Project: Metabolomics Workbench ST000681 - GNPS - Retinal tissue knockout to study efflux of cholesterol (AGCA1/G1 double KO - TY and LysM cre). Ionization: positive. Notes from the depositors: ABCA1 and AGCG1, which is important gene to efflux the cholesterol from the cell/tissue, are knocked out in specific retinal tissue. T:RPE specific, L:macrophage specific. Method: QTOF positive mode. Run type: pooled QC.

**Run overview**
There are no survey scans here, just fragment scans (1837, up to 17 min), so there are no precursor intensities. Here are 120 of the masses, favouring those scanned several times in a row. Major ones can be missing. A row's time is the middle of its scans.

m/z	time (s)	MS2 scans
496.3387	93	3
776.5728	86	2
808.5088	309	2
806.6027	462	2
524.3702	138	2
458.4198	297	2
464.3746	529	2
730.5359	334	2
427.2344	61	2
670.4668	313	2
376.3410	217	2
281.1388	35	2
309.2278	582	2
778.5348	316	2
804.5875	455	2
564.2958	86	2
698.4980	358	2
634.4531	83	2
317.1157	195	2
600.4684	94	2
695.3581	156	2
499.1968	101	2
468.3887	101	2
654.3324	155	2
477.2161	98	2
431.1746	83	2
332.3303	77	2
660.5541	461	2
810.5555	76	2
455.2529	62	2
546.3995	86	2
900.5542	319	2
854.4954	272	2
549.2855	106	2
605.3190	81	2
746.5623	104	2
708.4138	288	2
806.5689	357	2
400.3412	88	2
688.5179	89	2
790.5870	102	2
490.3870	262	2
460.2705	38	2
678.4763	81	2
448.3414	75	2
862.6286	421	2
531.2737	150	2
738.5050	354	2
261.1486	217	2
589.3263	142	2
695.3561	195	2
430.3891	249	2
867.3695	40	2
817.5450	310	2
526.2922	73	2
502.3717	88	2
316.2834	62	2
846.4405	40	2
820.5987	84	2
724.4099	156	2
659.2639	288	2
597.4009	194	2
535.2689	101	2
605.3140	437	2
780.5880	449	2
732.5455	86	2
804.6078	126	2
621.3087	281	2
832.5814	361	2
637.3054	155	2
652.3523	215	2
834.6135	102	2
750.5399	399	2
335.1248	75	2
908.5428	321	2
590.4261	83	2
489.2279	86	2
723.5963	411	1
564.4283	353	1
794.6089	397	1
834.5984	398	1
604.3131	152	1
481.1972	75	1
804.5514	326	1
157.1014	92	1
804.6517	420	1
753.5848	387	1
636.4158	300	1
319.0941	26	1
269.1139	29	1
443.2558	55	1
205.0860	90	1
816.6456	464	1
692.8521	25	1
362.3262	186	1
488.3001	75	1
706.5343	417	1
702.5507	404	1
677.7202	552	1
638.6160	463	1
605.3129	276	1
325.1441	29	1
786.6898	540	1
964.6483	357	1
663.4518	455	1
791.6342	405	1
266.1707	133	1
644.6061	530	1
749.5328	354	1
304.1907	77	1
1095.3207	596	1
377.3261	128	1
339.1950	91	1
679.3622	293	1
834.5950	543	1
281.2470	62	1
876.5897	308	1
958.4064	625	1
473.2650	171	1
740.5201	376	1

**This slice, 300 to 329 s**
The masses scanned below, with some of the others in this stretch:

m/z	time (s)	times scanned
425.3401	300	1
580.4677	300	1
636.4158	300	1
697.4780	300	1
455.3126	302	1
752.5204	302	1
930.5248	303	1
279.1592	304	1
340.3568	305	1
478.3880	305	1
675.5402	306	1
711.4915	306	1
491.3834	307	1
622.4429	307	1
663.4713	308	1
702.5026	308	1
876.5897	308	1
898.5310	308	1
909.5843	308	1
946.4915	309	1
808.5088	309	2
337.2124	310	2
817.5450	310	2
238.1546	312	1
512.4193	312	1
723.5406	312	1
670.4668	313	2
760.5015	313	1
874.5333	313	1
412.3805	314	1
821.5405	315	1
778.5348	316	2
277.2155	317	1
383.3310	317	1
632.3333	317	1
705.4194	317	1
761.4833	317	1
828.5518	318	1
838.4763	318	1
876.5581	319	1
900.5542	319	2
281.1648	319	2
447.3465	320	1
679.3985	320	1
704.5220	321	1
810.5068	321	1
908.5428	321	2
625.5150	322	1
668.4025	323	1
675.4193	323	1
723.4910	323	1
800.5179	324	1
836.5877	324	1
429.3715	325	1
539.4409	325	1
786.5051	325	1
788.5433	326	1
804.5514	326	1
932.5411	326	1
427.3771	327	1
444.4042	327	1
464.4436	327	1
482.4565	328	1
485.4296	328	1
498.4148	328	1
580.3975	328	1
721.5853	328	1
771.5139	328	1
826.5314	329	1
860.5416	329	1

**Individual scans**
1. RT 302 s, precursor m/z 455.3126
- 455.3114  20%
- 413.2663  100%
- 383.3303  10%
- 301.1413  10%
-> Ion C27H44NaO4+, likely [M+Na]+ of C27H44O4; structure open. Likely class: Benzene and substituted derivatives.
Candidates for C27H44O4 [M+Na]+, with the chance of each: 1-O-hexadecyl 2-O-propan-2-yl benzene-1,2-dicarboxylate, CCCCCCCCCCCCCCCCOC(=O)c1ccccc1C(=O)OC(C)C: 0.13; not listed: 0.87
Peaks: m/z 301.1413 C16H22NaO4+ (loss of C11H22); m/z 413.2663 C24H38NaO4+ (loss of C3H6); m/z 455.3114 C27H44NaO4+ (precursor)

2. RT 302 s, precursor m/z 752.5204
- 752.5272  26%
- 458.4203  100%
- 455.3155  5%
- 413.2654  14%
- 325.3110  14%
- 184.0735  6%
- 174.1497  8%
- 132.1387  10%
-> Ion formula probably C42H75NO8P+.
Peaks: m/z 132.1387 C7H18NO+; m/z 174.1497 C9H20NO2+; m/z 184.0735 C5H15NO4P+; m/z 325.3110 C21H41O2+; m/z 413.2654 C19H42O7P+; m/z 458.4203 C27H56NO4+; m/z 752.5272 C42H75NO8P+ (precursor)

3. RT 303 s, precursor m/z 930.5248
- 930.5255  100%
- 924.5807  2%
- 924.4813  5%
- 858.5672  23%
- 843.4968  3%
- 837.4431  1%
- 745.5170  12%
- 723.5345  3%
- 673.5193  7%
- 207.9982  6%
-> Ion formula probably C52H78NNaO10P+. Another ion of the same compound would help confirm this.

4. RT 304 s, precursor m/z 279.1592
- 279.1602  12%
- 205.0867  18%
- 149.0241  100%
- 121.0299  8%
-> Tentatively Dibutyl phthalate, CCCCOC(=O)c1ccccc1C(=O)OCCCC or a related isomer (C16H22O4, [M+H]+).
Peaks: m/z 149.0241 C8H5O3+ (loss of C8H18O); m/z 205.0867 C12H13O3+ (loss of C4H10O); m/z 279.1602 C16H23O4+ (precursor)

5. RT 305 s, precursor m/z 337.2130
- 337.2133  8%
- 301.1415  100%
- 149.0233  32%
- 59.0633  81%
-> Likely metal adduct ion.

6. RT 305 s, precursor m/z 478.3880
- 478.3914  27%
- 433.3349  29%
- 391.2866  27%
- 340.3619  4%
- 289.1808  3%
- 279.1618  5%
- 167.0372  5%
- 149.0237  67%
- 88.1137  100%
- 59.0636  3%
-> Ion formula probably C29H52NO4+. The call may need more than this one scan.

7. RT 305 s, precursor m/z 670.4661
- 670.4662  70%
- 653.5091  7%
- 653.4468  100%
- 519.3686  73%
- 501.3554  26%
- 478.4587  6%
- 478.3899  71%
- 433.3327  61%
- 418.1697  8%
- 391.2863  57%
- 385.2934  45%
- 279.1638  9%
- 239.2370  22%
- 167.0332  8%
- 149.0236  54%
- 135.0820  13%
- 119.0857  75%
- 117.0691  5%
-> Fragments with one fitting formula: 119.0857 C9H11+.

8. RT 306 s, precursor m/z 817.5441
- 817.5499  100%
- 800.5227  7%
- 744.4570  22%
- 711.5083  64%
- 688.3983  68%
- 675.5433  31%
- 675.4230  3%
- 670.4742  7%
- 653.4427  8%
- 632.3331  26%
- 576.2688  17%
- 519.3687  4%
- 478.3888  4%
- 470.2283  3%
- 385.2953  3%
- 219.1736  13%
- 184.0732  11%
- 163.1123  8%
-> Ion formula probably C48H73N4O7+. This scan alone may not settle the call.
Peaks: m/z 163.1123 C11H15O+; m/z 470.2283 C25H32N3O6+; m/z 576.2688 C32H38N3O7+; m/z 632.3331 C36H46N3O7+ (loss of C12H27N); m/z 670.4742 C46H60N3O+; m/z 675.4230 C42H59O7+ (loss of C6H14N4); m/z 688.3983 C40H54N3O7+ (loss of C8H19N); m/z 744.4570 C44H62N3O7+ (loss of C4H11N); m/z 800.5227 C48H70N3O7+ (loss of NH3); m/z 817.5499 C48H73N4O7+ (precursor)

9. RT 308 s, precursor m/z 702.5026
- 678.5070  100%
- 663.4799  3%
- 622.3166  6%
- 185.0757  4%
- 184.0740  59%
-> Level 3: PC 30:2 | C38H72NO8P | [M+H]+. Sum composition; the individual chains are not resolved.
Peaks: m/z 184.0740 C5H15NO4P+

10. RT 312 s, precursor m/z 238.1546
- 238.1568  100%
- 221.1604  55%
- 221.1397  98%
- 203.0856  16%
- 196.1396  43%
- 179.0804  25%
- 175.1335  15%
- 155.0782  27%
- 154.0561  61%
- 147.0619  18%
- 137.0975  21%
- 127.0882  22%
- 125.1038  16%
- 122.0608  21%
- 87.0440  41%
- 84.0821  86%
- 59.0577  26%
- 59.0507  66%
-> Fragments with one fitting formula: 122.0608 C7H8NO+, 87.0440 C4H7O2+.

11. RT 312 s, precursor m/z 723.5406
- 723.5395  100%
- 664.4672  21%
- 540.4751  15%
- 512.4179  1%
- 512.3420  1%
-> Ion C39H77N2NaO6P+, likely [M+Na]+ of C39H77N2O6P; structure open.
Peaks: m/z 540.4751 C34H63NNaO2+ (loss of C5H14NO4P); m/z 664.4672 C36H68NNaO6P+ (loss of C3H9N); m/z 723.5395 C39H77N2NaO6P+ (precursor)

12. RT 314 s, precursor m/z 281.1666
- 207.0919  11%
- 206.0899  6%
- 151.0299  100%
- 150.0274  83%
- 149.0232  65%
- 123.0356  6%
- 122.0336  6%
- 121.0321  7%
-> Ion formula probably C16H23O4+. What was isolated is the M+2 isotope of that ion.

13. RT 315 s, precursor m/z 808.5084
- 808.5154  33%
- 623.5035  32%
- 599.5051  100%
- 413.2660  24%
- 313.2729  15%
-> phosphatidylserine; PS 38:6; C44H74NO10P; [M+H]+.
Peaks: m/z 313.2729 C19H37O3+; m/z 413.2660 C19H42O7P+; m/z 599.5051 C39H67O4+; m/z 808.5154 C44H75NO10P+ (precursor)

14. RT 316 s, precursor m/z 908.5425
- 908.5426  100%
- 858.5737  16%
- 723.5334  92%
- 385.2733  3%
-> Ion formula probably C52H79NO10P+.

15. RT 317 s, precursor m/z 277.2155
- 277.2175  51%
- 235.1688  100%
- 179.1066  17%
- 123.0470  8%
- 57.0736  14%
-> Ion C18H29O2+, likely [M+H]+ of C18H28O2; structure open.
Peaks: m/z 179.1066 C11H15O2+ (loss of C7H14); m/z 235.1688 C15H23O2+ (loss of C3H6); m/z 277.2175 C18H29O2+ (precursor)

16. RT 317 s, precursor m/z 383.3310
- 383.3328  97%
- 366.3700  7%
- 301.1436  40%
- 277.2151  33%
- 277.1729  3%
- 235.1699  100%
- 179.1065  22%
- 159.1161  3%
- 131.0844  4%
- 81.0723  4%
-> Ion formula probably C27H43O+. May be an in-source fragment. Some main peaks are unassigned, so the spectrum may be mixed.

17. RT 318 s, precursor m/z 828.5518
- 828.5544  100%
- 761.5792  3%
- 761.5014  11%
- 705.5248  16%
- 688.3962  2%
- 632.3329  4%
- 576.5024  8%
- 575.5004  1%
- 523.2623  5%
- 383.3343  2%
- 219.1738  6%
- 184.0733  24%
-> Fragments are those of a phosphatidylcholine. Mass fits PC 40:9, C48H78NO8P, as [M+H]+.
Peaks: m/z 184.0733 C5H15NO4P+; m/z 219.1738 C15H23O+; m/z 576.5024 C36H66NO4+; m/z 632.3329 C34H51NO8P+ (loss of C14H28); m/z 688.3962 C38H59NO8P+ (loss of C10H20); m/z 705.5248 C42H74O6P+ (loss of C6H5NO2); m/z 761.5014 C43H72NO8P+•; m/z 828.5544 C48H79NO8P+ (precursor)

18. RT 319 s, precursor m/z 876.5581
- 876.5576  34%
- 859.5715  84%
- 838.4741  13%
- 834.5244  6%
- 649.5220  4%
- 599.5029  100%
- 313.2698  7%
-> phosphatidylinositol; PI 36:4; C45H79O13P; [M+NH4]+.
Peaks: m/z 599.5029 C39H67O4+; m/z 876.5576 C45H83NO13P+ (precursor)

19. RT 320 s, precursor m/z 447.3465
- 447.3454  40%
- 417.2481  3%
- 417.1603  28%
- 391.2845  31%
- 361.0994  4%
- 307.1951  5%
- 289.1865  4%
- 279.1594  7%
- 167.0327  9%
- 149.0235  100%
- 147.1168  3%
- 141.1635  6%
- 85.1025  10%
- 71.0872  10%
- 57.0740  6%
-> Ion C28H47O4+, likely [M+H]+ of C28H46O4; structure open.
Candidates for C28H46O4 [M+H]+, with the chance of each: bis(2-propylheptyl) benzene-1,2-dicarboxylate, CCCCCC(CCC)COC(=O)c1ccccc1C(=O)OCC(CCC)CCCCC: 0.06; Didecyl phthalate, CCCCCCCCCCOC(=O)c1ccccc1C(=O)OCCCCCCCCCC: 0.04; not listed: 0.90
Peaks: m/z 141.1635 C10H21+; m/z 149.0235 C8H5O3+; m/z 279.1594 C16H23O4+ (loss of C12H24); m/z 391.2845 C24H39O4+ (loss of C4H8); m/z 447.3454 C28H47O4+ (precursor)

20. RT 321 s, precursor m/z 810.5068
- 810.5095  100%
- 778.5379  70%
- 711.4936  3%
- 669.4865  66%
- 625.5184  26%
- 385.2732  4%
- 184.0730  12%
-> Ion formula probably C47H73NO8P+.

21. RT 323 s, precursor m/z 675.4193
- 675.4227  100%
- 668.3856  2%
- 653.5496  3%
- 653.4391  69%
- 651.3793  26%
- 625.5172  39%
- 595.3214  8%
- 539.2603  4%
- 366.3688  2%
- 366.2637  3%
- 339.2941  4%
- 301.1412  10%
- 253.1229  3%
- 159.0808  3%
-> Ion formula probably C40H60NaO7+. Another ion of the same compound would help confirm this. Some main peaks are unassigned, so the spectrum may be mixed.

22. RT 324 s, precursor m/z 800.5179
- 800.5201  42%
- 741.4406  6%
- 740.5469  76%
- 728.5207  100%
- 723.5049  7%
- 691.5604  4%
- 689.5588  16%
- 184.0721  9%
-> Ion formula probably C44H76NNaO8P+. Another ion of the same compound would help confirm this.

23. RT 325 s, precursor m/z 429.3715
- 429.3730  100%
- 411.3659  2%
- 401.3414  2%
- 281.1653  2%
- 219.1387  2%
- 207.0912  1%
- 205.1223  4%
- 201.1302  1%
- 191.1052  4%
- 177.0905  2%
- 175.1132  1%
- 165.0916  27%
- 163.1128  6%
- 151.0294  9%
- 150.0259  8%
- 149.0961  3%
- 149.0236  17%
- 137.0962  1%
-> The ion is C29H49O2+. This scan alone may not settle the call.
Candidates, with the chance of each: Cc1c(C)c2c(c(C)c1O)C=CC(C)(CCCC(C)CCCC(C)CCCC(C)C)O2 as [M+H]+: 0.10; Tocopherylquinone, CC1=C(C)C(=O)C(CCC(C)(O)CCCC(C)CCCC(C)CCCC(C)C)=C(C)C1=O as [M+H-H2O]+: 0.07; Cc1c(C)c2c(c(C)c1O)CCC(C)(CCCC(C)CCCC(C)CCCC(C)(C)O)O2 as [M+H-H2O]+: 0.03; 13-hydroxy-alpha-tocopherol, Cc1c(C)c2c(c(C)c1O)CCC(C)(CCCC(C)CCCC(C)CCCC(C)CO)O2 as [M+H-H2O]+: 0.03; not listed: 0.77
Peaks: m/z 137.0962 C9H13O+; m/z 149.0961 C10H13O+; m/z 163.1128 C11H15O+; m/z 165.0916 C10H13O2+; m/z 175.1132 C12H15O+; m/z 177.0905 C11H13O2+; m/z 205.1223 C13H17O2+; m/z 219.1387 C14H19O2+; m/z 401.3414 C27H45O2+ (loss of C2H4); m/z 429.3730 C29H49O2+ (precursor)

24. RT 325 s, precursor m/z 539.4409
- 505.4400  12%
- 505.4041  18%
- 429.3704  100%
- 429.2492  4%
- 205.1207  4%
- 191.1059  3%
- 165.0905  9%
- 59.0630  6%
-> Tentative formulas, best first: C31H59N2O5+, score 0.86. If C31H59N2O5+: fragments: 505.4041 C30H53N2O4+, 429.3704 C24H49N2O4+, 165.0905 C10H13O2+.

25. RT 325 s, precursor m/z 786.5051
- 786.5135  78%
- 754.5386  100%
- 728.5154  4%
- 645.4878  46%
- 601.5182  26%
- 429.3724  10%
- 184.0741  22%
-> Precursor ion composition C45H73NO8P+; no structure assigned.
Peaks: m/z 184.0741 C5H15NO4P+; m/z 429.3724 C29H49O2+; m/z 601.5182 C39H69O4+ (loss of C6H4NO4P); m/z 786.5135 C45H73NO8P+ (precursor)

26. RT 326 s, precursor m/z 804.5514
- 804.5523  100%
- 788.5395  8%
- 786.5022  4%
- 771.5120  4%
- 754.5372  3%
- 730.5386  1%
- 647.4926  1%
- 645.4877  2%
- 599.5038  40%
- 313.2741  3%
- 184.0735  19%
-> Ion C46H79NO8P+, likely [M+H]+ of C46H78NO8P; structure open.
Peaks: m/z 184.0735 C5H15NO4P+; m/z 313.2741 C19H37O3+; m/z 599.5038 C39H67O4+; m/z 754.5372 C42H77NO8P+ (loss of C4H2); m/z 788.5395 C46H77O8P+•; m/z 804.5523 C46H79NO8P+ (precursor)

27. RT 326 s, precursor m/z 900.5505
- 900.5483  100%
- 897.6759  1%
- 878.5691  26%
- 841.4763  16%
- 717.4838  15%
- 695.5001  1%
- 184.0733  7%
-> Ion formula probably C52H80NNaO8P+.
Peaks: m/z 841.4763 C49H71NaO8P+ (loss of C3H9N); m/z 900.5483 C52H80NNaO8P+ (precursor)

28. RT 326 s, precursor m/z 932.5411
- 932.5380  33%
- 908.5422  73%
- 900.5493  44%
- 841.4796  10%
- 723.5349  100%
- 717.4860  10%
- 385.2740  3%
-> Likely the lipid PS 46:11 (C52H80NO10P, [M+Na]+). Another ion of the same compound would help confirm this.
Peaks: m/z 841.4796 C49H71NaO8P+ (loss of C3H9NO2); m/z 932.5380 C52H80NNaO10P+ (precursor)

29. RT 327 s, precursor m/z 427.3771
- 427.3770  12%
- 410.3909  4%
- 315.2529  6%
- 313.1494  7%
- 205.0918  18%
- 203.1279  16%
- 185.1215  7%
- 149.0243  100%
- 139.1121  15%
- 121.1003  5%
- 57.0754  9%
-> Ion C26H51O4+, likely [M+H]+ of C26H50O4; structure open.

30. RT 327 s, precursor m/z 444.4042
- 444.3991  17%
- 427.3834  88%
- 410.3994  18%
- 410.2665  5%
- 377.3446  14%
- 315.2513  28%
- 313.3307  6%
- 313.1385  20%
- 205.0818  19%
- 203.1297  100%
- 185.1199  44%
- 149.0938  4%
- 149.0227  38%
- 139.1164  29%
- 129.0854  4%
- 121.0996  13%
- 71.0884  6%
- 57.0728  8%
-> Comes out with scan 29, and the two masses fit one molecule, C26H50O4, as [M+H]+ there and [M+NH4]+ here. The ion is then C26H54NO4+.

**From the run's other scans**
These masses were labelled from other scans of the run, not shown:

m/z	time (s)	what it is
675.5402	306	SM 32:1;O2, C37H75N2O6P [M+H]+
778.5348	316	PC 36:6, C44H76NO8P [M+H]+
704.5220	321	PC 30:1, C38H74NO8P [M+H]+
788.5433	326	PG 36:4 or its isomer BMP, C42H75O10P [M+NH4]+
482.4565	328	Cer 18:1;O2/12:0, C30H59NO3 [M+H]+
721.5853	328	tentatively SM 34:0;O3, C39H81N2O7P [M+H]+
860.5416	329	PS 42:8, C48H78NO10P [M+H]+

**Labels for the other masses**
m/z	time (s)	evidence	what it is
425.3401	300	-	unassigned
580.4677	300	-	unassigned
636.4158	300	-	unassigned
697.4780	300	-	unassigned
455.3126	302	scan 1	probably C27H44O4 [M+Na]+
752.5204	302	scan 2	tentatively C42H75NO8P+
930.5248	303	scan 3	tentatively C52H78NNaO10P+
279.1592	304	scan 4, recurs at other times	tentatively Dibutyl phthalate or an isomer, C16H22O4 [M+H]+, usually a lab contaminant (perhaps background, or a peak's tail)
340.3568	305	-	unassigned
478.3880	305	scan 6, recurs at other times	tentatively C29H52NO4+ (perhaps background, or a peak's tail)
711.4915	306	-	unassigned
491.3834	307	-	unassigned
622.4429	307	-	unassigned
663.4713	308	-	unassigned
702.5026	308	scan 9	PC 30:2, C38H72NO8P [M+H]+
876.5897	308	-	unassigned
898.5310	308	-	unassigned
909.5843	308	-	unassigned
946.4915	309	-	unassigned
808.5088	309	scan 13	PS 38:6, C44H74NO10P [M+H]+
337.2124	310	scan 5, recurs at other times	probably a metal adduct ion (perhaps background, or a peak's tail)
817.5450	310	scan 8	tentatively C48H73N4O7+
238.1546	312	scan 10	unassigned
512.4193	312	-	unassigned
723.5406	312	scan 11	probably C39H77N2O6P [M+Na]+
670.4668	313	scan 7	unassigned
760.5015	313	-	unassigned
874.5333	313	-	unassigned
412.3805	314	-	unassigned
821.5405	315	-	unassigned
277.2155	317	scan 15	probably C18H28O2 [M+H]+
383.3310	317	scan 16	tentatively C27H43O+ (the spectrum may be mixed)
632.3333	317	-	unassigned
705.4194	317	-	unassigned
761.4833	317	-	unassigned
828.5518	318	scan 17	PC 40:9, C48H78NO8P [M+H]+
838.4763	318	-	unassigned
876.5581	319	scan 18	PI 36:4, C45H79O13P [M+NH4]+
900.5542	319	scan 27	tentatively C52H80NNaO8P+
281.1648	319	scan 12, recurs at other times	perhaps an isotope peak of C16H23O4+ (perhaps background, or a peak's tail)
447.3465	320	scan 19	probably C28H46O4 [M+H]+
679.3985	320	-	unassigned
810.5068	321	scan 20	tentatively C47H73NO8P+
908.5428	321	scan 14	tentatively C52H79NO10P+
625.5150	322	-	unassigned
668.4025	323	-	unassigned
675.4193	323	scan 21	tentatively C40H60NaO7+ (the spectrum may be mixed)
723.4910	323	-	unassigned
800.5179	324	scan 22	tentatively C44H76NNaO8P+
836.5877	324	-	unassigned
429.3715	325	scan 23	probably C29H49O2+
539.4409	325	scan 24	unassigned
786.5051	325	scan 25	C45H73NO8P+
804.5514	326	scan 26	probably C46H78NO8P [M+H]+
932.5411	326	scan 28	likely PS 46:11, C52H80NO10P [M+Na]+
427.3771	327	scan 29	probably C26H50O4 [M+H]+
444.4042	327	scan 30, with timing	probably [M+NH4]+ of the molecule that gives 427.3771 (C26H50O4)
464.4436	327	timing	probably [M+H-H2O]+ of the molecule that gives 482.4565 (Cer 18:1;O2/12:0)
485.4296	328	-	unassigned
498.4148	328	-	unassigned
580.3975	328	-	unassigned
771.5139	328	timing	probably [M+H]+ of the molecule that gives 788.5433 (PG 36:4 or its isomer BMP)
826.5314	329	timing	probably [M+Na]+ of the molecule that gives 804.5514 (C46H78NO8P)

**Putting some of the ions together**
- At 326 s, 2 masses probably come from one molecule, PG 36:4 or its isomer BMP (C42H75O10P): 788.5433 [M+NH4]+ and 771.5139 [M+H]+.
- At 326 s, 2 masses probably come from one molecule, C46H78NO8P: 804.5514 [M+H]+ and 826.5314 [M+Na]+.
- At 327 s, 2 masses probably come from one molecule, C26H50O4: 427.3771 [M+H]+ and 444.4042 [M+NH4]+.
- At 328 s, 2 masses probably come from one molecule, Cer 18:1;O2/12:0 (C30H59NO3): 482.4565 [M+H]+ and 464.4436 [M+H-H2O]+.